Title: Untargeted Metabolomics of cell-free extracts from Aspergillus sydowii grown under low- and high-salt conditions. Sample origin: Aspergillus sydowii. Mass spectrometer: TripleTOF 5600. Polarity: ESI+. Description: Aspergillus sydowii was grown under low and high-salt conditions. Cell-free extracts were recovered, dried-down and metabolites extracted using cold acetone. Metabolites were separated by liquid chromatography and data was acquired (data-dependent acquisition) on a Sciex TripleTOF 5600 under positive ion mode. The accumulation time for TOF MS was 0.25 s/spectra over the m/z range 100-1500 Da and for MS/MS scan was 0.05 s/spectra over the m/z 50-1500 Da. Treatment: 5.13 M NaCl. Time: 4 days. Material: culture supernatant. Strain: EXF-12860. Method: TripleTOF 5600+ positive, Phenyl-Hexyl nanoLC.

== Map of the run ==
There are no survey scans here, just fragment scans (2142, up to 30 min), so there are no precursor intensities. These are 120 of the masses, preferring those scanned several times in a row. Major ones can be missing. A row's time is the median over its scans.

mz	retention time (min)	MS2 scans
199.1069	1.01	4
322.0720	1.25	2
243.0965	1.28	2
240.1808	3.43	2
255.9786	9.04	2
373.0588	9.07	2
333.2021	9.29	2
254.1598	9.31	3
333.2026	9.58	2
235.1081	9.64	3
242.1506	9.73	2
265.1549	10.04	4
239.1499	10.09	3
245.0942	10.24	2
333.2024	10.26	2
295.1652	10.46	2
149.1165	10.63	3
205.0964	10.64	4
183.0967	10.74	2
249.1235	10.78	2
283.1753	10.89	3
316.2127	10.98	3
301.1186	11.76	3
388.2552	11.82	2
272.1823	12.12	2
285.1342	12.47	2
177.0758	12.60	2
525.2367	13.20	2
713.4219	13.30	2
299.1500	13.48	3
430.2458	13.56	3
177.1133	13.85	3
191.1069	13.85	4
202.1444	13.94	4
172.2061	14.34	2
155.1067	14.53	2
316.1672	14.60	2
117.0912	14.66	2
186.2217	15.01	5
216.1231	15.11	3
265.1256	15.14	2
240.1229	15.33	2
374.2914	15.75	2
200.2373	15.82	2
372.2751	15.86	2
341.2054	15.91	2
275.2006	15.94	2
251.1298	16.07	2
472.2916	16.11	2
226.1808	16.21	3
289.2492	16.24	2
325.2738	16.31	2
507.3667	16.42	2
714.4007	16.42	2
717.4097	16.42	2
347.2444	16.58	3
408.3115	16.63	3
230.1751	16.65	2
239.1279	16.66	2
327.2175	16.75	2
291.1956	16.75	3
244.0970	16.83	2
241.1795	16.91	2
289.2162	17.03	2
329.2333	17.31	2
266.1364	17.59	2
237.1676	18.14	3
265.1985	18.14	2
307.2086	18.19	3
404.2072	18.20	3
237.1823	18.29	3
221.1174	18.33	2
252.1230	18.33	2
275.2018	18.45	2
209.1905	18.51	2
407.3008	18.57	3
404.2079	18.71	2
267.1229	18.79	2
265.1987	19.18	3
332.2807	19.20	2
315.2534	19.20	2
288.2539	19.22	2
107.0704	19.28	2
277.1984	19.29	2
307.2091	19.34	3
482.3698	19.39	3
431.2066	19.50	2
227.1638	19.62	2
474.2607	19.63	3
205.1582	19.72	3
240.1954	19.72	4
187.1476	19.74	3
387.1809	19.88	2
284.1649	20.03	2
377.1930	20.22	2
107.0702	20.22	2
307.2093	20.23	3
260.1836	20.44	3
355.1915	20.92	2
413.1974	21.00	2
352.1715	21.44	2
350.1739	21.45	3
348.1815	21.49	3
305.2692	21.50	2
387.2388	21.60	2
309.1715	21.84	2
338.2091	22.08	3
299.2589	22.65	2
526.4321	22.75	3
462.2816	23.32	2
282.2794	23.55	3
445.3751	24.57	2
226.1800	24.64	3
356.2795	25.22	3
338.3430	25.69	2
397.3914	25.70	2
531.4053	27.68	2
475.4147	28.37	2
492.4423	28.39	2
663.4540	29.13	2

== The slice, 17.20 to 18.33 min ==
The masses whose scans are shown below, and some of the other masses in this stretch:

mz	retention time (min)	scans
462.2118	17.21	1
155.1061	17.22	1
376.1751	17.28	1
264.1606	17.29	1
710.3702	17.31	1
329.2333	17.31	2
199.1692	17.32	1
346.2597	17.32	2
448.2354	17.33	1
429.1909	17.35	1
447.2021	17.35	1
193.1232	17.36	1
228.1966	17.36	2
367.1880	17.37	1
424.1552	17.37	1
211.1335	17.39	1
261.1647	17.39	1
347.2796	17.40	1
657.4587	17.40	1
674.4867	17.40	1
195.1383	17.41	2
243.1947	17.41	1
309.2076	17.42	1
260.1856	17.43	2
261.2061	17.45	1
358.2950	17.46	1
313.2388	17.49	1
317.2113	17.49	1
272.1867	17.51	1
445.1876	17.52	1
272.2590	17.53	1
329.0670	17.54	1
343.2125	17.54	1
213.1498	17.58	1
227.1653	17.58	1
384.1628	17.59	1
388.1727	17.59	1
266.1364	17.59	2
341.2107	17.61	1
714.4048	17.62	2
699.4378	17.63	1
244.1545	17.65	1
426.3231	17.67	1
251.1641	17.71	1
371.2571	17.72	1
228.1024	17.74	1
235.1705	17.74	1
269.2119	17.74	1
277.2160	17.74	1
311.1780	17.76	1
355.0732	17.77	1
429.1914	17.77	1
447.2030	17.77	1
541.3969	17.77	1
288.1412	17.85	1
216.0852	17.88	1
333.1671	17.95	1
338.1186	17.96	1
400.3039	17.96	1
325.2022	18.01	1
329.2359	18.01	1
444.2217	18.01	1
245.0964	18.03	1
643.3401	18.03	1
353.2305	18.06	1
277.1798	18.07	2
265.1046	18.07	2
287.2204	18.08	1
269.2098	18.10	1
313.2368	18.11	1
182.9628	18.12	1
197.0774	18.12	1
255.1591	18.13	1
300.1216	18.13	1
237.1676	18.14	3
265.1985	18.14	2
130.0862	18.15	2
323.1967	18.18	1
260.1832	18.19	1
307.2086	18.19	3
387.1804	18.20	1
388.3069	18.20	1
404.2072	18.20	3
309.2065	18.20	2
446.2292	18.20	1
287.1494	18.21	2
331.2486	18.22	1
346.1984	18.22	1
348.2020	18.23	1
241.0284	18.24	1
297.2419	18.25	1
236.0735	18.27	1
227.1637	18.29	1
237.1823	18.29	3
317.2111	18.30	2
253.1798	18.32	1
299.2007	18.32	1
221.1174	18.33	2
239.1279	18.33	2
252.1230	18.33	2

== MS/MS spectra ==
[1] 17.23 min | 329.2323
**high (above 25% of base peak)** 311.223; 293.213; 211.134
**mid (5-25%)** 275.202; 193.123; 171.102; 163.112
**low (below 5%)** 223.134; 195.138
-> Likely formula C18H32O5 ([M+H]+, ion C18H33O5+).
Peak assignments:
163.112 C11H15O+
171.102 C9H15O3+
211.134 C12H19O3+
275.202 C18H27O2+ loss of 3 H2O
293.213 C18H29O3+ loss of 2 H2O
311.223 C18H31O4+ loss of H2O

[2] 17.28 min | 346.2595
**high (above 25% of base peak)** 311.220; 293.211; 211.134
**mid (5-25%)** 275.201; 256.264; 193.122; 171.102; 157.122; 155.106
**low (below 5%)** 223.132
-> Appears at about the same time as scan 1, and the two masses fit one molecule, C18H32O5, as [M+H]+ there and [M+NH4]+ here. That would make the ion C18H36NO5+.
Peak assignments:
155.106 C9H15O2+
157.122 C9H17O2+
171.102 C9H15O3+
256.264 C16H34NO+ loss of C2H2O4
275.201 C18H27O2+
293.211 C18H29O3+ loss of 2 H2O + NH3

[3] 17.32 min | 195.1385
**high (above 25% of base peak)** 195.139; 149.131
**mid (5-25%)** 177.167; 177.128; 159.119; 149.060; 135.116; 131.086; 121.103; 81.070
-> Ion formula C12H19O2+; adduct and structure open.

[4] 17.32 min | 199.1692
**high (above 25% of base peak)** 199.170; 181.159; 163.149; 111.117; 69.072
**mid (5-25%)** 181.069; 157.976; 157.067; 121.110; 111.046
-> Likely formula C12H22O2 ([M+H]+, ion C12H23O2+).
Peak assignments:
111.117 C8H15+ loss of C4H8O2
163.149 C12H19+ loss of 2 H2O
181.159 C12H21O+ loss of H2O
199.170 C12H23O2+ precursor

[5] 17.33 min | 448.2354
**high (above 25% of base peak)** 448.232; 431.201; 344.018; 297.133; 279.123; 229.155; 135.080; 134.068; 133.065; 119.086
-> Ion formula probably C24H34NO7+. This scan alone may not settle the call.
Peak assignments:
119.086 C9H11+
133.065 C9H9O+
135.080 C9H11O+
279.123 C15H19O5+
297.133 C15H21O6+
448.232 C24H34NO7+ precursor

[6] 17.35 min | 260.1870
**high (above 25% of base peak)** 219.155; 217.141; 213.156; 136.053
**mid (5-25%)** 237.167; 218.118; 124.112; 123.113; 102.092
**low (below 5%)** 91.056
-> By mass alone: 124.112 C8H14N+, 102.092 C5H12NO+. No formula scored well. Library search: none.

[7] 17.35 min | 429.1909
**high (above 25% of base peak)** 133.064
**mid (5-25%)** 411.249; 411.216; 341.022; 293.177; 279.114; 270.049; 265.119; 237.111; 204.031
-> Ion formula probably C24H29O7+. This scan alone may not settle the call.

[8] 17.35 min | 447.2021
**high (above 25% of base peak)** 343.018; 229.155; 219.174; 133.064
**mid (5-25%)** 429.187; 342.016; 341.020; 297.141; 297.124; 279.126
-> Ion formula probably C24H31O8+.
Peak assignments:
133.064 C9H9O+
219.174 C15H23O+

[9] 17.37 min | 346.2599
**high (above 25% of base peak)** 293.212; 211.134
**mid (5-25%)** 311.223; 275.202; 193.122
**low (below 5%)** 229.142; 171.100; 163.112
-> Comes out with scan 1, and together they fit one molecule, C18H32O5, as [M+H]+ there and [M+NH4]+ here. The ion is then C18H36NO5+.

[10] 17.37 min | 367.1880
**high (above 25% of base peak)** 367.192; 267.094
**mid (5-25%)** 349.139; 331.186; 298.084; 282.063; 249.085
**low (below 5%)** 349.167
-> Comes out with scan 1, and the two masses fit one molecule, C18H32O5, as [M+H]+ there and [M+K]+ here. So this ion is probably C18H32KO5+.

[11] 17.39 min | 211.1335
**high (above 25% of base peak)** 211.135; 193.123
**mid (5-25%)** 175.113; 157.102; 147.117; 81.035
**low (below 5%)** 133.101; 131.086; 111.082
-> Ion formula C12H19O3+; adduct and structure open.
Peak assignments:
111.082 C7H11O+
147.117 C11H15+ loss of CH2O2 + H2O
157.102 C12H13+ loss of 3 H2O
175.113 C12H15O+ loss of 2 H2O
193.123 C12H17O2+ loss of H2O
211.135 C12H19O3+ precursor

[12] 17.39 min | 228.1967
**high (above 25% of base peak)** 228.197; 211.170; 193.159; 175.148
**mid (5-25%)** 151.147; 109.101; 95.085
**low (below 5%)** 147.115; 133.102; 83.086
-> Ion formula C13H26NO2+; adduct and structure open. Likely class: Fatty Acyls.
Peak assignments:
83.086 C6H11+
95.085 C7H11+
109.101 C8H13+
133.102 C10H13+
175.148 C13H19+ loss of 2 H2O + NH3
193.159 C13H21O+ loss of H2O + NH3
211.170 C13H23O2+ loss of NH3
228.197 C13H26NO2+ precursor

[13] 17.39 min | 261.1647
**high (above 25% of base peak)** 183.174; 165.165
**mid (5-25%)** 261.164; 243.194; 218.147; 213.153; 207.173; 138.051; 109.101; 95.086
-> By mass alone: 165.165 C12H21+, 95.086 C7H11+. Tentative formulas, best first: C12H25N2O2S+ 0.13. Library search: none.

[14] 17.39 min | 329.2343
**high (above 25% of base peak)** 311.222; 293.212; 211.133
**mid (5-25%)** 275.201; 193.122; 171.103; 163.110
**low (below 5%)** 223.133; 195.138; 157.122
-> Likely formula C18H32O5 ([M+H]+, ion C18H33O5+).
Peak assignments:
171.103 C9H15O3+
211.133 C12H19O3+
275.201 C18H27O2+ loss of 3 H2O
293.212 C18H29O3+ loss of 2 H2O
311.222 C18H31O4+ loss of H2O

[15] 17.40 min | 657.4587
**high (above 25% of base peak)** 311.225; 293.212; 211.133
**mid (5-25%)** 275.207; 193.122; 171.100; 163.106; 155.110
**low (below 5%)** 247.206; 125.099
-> Ion formula C36H65O10+; adduct and structure open.
Peak assignments:
193.122 C12H17O2+
211.133 C12H19O3+
247.206 C17H27O+
293.212 C18H29O3+
311.225 C18H31O4+

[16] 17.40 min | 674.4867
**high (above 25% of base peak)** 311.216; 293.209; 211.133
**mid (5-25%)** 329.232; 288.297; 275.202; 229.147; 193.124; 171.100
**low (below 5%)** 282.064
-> Ion formula C36H68NO10+; adduct and structure open. This ion alone may not settle the call.
Peak assignments:
193.124 C12H17O2+
211.133 C12H19O3+
275.202 C18H27O2+
329.232 C18H33O5+

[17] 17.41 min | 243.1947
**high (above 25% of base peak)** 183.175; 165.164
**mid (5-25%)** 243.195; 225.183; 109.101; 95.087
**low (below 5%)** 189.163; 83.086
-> Likely formula C14H26O3 ([M+H]+, ion C14H27O3+).
Peak assignments:
109.101 C8H13+
165.164 C12H21+ loss of C2H6O3
183.175 C12H23O+ loss of C2H4O2
243.195 C14H27O3+ precursor

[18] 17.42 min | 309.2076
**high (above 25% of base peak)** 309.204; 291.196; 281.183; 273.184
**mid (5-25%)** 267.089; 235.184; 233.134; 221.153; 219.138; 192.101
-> Likely formula C18H28O4 ([M+H]+, ion C18H29O4+).
Peak assignments:
219.138 C14H19O2+ loss of C4H10O2
221.153 C14H21O2+ loss of C4H8O2
273.184 C18H25O2+ loss of 2 H2O
291.196 C18H27O3+ loss of H2O
309.204 C18H29O4+ precursor

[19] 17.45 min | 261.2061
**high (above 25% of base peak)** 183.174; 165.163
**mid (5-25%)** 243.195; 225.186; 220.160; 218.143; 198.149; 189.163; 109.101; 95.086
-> Likely formula C14H28O4 ([M+H]+, ion C14H29O4+).
Peak assignments:
95.086 C7H11+
109.101 C8H13+
165.163 C12H21+
183.174 C12H23O+ loss of C2H6O3
225.186 C14H25O2+ loss of 2 H2O
243.195 C14H27O3+ loss of H2O

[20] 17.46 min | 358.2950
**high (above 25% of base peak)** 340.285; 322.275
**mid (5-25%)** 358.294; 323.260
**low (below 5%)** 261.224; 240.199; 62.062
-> Ion formula C20H40NO4+; adduct and structure open.
Peak assignments:
261.224 C18H29O+
322.275 C20H36NO2+ loss of 2 H2O
323.260 C20H35O3+ loss of H2O + NH3
340.285 C20H38NO3+ loss of H2O
358.294 C20H40NO4+ precursor

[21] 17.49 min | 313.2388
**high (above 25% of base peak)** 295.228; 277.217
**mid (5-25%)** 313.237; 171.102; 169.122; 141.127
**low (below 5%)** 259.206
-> Level 3: related to FA 18:3;O, with +H2O (+18.0106 Da). That gives C18H33O4+. Suggests water added: a hydrated form, or a less dehydrated ion of the same compound. The scaffold is a hypothesis.
Peak assignments:
169.122 C10H17O2+
259.206 C18H27O+ loss of 3 H2O
277.217 C18H29O2+ loss of 2 H2O
295.228 C18H31O3+ loss of H2O
313.237 C18H33O4+ precursor

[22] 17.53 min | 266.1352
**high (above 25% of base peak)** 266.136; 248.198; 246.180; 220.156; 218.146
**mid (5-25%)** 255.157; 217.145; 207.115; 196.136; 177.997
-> Ion formula probably C12H21NNaO4+. This ion alone may not settle the call. Some main peaks are unassigned, so the spectrum may be mixed.

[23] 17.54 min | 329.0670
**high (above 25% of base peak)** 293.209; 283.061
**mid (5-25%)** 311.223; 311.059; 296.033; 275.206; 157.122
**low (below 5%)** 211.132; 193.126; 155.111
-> Precursor loses CH2O2 to 283.061. Tentative formulas, best first: C12H18NaO7S+ 0.43. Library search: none.

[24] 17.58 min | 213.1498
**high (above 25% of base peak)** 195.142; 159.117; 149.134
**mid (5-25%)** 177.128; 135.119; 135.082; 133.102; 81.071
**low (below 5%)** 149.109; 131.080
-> Likely formula C12H20O3 ([M+H]+, ion C12H21O3+).

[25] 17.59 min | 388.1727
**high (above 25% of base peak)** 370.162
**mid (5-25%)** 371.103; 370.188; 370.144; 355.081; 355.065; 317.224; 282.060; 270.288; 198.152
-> Precursor loses H2O to 370.162. Tentative formulas, best first: C16H26N3O8+ 0.25. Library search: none.

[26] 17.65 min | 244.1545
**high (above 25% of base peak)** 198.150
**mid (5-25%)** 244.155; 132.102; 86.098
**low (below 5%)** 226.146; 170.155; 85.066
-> Ion formula C12H22NO4+; adduct and structure open. Likely class: Carboxylic acids and derivatives.
Peak assignments:
85.066 C5H9O+
132.102 C6H14NO2+
198.150 C11H20NO2+ loss of CH2O2
244.155 C12H22NO4+ precursor

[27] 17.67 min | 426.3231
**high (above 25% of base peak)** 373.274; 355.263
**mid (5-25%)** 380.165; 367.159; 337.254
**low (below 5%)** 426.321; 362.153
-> cholic acid, CC(CCC(=O)O)C1CCC2C3C(O)CC4CC(O)CCC4(C)C3CC(O)C12C or a close isomer (C24H40O5, [M+NH4]+).
Structure candidates for C24H40O5 [M+NH4]+, most likely first:
cholic acid, CC(CCC(=O)O)C1CCC2C3C(O)CC4CC(O)CCC4(C)C3CC(O)C12C (31%)
avicholic acid, CC(CCC(=O)O)C1C(O)CC2C3C(O)CC4CC(O)CCC4(C)C3CCC21C (4%)
something else (65%)
Peak assignments:
337.254 C24H33O+
355.263 C24H35O2+
373.274 C24H37O3+ loss of 2 H2O + NH3
426.321 C24H44NO5+ precursor

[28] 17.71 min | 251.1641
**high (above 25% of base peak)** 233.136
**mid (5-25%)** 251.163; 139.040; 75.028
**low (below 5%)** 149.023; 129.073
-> Ion formula probably C15H23O3+. This spectrum alone may not be enough to confirm it. Some main peaks are unassigned, so the spectrum may be mixed.

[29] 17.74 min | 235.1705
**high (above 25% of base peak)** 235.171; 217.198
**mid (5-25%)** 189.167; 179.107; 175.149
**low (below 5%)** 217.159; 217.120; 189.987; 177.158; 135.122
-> Likely formula C15H22O2 ([M+H]+, ion C15H23O2+).

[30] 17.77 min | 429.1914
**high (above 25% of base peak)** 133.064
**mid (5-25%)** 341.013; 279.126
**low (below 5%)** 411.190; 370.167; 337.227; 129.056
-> Ion formula C24H29O7+; adduct and structure open. This ion alone may not settle the call.
Peak assignments:
133.064 C9H9O+

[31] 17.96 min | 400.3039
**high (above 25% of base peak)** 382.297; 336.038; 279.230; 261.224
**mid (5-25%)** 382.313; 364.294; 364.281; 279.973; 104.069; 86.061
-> Ion formula probably C22H42NO5+. This scan alone may not settle the call.

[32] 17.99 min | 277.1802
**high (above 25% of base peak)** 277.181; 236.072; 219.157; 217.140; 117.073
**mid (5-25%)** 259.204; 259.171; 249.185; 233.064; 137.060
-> Ion formula probably C17H25O3+. This ion alone may not settle the call.

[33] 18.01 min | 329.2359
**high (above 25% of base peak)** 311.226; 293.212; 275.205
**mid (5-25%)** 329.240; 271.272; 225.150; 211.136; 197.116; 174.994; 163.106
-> Precursor loses H2O to 311.226, 3 H2O to 275.205. No formula scored well. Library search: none.

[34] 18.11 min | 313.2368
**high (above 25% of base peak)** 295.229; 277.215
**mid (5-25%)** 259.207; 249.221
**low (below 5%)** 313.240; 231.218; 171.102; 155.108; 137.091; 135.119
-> Level 3: related to FA 18:3;O2, with +H2 (+2.0157 Da). Likely C18H32O4, observed as [M+H]+. Treat the relationship as a lead only.
Peak assignments:
249.221 C17H29O+ loss of CH2O2 + H2O
259.207 C18H27O+ loss of 3 H2O
277.215 C18H29O2+ loss of 2 H2O
295.229 C18H31O3+ loss of H2O
313.240 C18H33O4+ precursor

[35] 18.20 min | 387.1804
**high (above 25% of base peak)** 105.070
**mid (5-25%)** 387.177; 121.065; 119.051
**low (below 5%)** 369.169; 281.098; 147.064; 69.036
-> [M+H]+ of C22H26O6; a weak lead is Cc1ccc(C2OC3COC(c4ccc(C)cc4)OC3C(C(O)CO)O2)cc1 or something close to it.
Structure candidates for C22H26O6 [M+H]+, most likely first:
Cc1ccc(C2OC3COC(c4ccc(C)cc4)OC3C(C(O)CO)O2)cc1 (37%)
Cc1ccc(COC2OC3COC(c4ccc(C)cc4)OC3C(O)C2O)cc1 (5%)
something else (58%)
Peak assignments:
105.070 C8H9+
121.065 C8H9O+
369.169 C22H25O5+ loss of H2O
387.177 C22H27O6+ precursor

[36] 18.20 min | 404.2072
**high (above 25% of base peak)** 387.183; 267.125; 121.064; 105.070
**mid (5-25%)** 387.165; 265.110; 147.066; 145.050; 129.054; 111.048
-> Comes out with scan 35, and together they fit one molecule, C22H26O6, as [M+H]+ there and [M+NH4]+ here. That would make the ion C22H30NO6+.
Peak assignments:
105.070 C8H9+
129.054 C6H9O3+
145.050 C6H9O4+
147.066 C6H11O4+
387.183 C22H27O6+ loss of NH3

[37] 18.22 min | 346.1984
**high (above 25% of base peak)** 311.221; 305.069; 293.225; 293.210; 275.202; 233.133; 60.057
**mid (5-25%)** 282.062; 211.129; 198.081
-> No formula scored well. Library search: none.

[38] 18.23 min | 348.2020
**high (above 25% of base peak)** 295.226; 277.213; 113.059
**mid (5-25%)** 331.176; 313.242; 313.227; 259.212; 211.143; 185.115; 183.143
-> Ion formula probably C16H30NO7+. Some main peaks are unassigned, so the spectrum may be mixed.

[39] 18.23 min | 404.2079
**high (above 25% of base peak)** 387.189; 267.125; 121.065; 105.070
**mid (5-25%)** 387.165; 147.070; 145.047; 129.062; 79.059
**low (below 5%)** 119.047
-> Appears at about the same time as scan 35, and the two masses fit one molecule, C22H26O6, as [M+H]+ there and [M+NH4]+ here. The ion is then C22H30NO6+.
Peak assignments:
105.070 C8H9+
121.065 C8H9O+
267.125 C14H19O5+

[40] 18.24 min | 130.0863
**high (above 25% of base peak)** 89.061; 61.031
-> Ion formula C6H12NO2+; adduct and structure open.
Peak assignments:
89.061 C4H9O2+ loss of C2H3N

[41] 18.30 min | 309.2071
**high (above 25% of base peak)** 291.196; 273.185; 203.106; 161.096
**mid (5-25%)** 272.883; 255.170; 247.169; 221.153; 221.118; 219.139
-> Ion formula C18H29O4+; adduct and structure open.
Peak assignments:
161.096 C11H13O+
219.139 C14H19O2+ loss of C4H10O2
221.118 C13H17O3+ loss of C5H12O
221.153 C14H21O2+ loss of C4H8O2
247.169 C16H23O2+ loss of C2H6O2
273.185 C18H25O2+ loss of 2 H2O
291.196 C18H27O3+ loss of H2O

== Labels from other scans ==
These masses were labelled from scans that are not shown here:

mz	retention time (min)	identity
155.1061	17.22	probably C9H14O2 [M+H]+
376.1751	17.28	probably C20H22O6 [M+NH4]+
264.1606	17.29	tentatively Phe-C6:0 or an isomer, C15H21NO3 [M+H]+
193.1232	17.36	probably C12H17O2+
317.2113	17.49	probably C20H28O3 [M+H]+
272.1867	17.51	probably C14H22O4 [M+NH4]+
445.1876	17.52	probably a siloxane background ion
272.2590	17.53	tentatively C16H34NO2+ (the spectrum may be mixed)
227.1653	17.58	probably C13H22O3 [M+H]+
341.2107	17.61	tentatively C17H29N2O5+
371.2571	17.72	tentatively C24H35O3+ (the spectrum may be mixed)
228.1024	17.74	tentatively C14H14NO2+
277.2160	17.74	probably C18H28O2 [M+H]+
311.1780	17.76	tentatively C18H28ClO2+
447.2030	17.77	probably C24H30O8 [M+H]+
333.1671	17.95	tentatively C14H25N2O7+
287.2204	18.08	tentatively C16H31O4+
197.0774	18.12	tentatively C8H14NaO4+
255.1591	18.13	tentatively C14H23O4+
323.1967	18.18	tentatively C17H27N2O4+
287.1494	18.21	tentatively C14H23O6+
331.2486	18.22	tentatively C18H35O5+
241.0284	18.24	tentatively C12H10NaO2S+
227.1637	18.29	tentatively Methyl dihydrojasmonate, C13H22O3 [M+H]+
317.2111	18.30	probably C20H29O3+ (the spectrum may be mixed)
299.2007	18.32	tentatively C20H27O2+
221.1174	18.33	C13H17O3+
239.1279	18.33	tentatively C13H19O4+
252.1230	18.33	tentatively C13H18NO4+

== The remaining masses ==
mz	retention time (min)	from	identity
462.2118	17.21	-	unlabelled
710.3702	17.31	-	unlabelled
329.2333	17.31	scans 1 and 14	probably C18H32O5 [M+H]+
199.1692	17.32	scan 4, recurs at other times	probably C12H22O2 [M+H]+ (perhaps background, or a peak's tail)
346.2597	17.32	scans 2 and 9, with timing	probably [M+NH4]+ of the molecule that gives 329.2333 (C18H32O5)
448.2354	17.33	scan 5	tentatively C24H34NO7+
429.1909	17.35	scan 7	tentatively C24H29O7+
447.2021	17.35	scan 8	tentatively C24H31O8+
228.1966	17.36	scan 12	C13H26NO2+
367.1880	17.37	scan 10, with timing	probably [M+K]+ of the molecule that gives 329.2333 (C18H32O5)
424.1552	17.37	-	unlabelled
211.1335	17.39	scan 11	C12H19O3+
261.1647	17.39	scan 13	unlabelled
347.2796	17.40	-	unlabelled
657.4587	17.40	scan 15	C36H65O10+
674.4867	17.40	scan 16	probably C36H68NO10+
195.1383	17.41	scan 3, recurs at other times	probably C12H19O2+ (perhaps background, or a peak's tail)
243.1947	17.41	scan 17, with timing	probably [M+H-H2O]+ of the molecule that gives 261.2061 (C14H28O4)
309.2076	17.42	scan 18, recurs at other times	probably C18H28O4 [M+H]+ (perhaps background, or a peak's tail)
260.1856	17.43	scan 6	unlabelled
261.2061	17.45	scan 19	probably C14H28O4 [M+H]+
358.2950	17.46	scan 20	C20H40NO4+
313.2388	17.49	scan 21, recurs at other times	C18H33O4+ (perhaps background, or a peak's tail)
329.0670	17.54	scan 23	unlabelled
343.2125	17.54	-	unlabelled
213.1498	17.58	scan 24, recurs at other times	probably C12H20O3 [M+H]+ (perhaps background, or a peak's tail)
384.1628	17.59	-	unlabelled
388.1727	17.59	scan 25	unlabelled
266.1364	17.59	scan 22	tentatively C12H21NNaO4+ (the spectrum may be mixed)
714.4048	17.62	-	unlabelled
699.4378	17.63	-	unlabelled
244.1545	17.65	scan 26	C12H22NO4+
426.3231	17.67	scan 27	cholic acid or an isomer, C24H40O5 [M+NH4]+
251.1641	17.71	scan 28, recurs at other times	tentatively C15H23O3+ (the spectrum may be mixed) (perhaps background, or a peak's tail)
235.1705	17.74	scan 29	probably C15H22O2 [M+H]+
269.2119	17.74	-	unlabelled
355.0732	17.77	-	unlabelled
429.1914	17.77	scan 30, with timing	probably [M+H-H2O]+ of the molecule that gives 447.2030 (C24H30O8)
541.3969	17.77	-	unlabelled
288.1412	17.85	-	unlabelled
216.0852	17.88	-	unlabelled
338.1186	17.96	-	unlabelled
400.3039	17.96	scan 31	tentatively C22H42NO5+
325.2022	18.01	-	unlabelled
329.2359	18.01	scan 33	unlabelled
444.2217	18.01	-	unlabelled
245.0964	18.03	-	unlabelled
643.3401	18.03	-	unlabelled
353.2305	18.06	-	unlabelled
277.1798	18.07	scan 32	tentatively C17H25O3+
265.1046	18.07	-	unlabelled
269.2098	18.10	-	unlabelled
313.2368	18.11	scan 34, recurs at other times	probably C18H32O4 [M+H]+ (perhaps background, or a peak's tail)
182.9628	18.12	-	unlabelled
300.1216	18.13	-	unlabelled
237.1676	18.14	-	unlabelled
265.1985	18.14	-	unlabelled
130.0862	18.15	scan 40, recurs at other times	C6H12NO2+ (perhaps background, or a peak's tail)
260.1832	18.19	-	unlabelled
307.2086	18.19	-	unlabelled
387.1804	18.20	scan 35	tentatively Cc1ccc(C2OC3COC(c4ccc(C)cc4)OC3C(C(O)CO)O2)cc1 or an isomer, C22H26O6 [M+H]+
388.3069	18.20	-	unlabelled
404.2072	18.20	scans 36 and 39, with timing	probably [M+NH4]+ of the molecule that gives 387.1804 (C22H26O6)
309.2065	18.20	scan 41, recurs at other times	C18H29O4+ (perhaps background, or a peak's tail)
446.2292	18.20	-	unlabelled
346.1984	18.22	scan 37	unlabelled
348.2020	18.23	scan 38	tentatively C16H30NO7+ (the spectrum may be mixed)
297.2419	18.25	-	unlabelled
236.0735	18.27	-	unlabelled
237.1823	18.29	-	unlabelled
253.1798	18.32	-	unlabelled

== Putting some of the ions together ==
- At 17.31 min, 3 masses probably come from one molecule, C18H32O5: 329.2333 [M+H]+, 346.2597 [M+NH4]+ and 367.1880 [M+K]+.
- At 17.45 min, 2 masses probably come from one molecule, C14H28O4: 261.2061 [M+H]+ and 243.1947 [M+H-H2O]+.
- At 17.77 min, 2 masses probably come from one molecule, C24H30O8: 447.2030 [M+H]+ and 429.1914 [M+H-H2O]+.
- At 18.20 min, 2 masses probably come from one molecule, tentatively Cc1ccc(C2OC3COC(c4ccc(C)cc4)OC3C(C(O)CO)O2)cc1 or an isomer (C22H26O6): 387.1804 [M+H]+ and 404.2072 [M+NH4]+.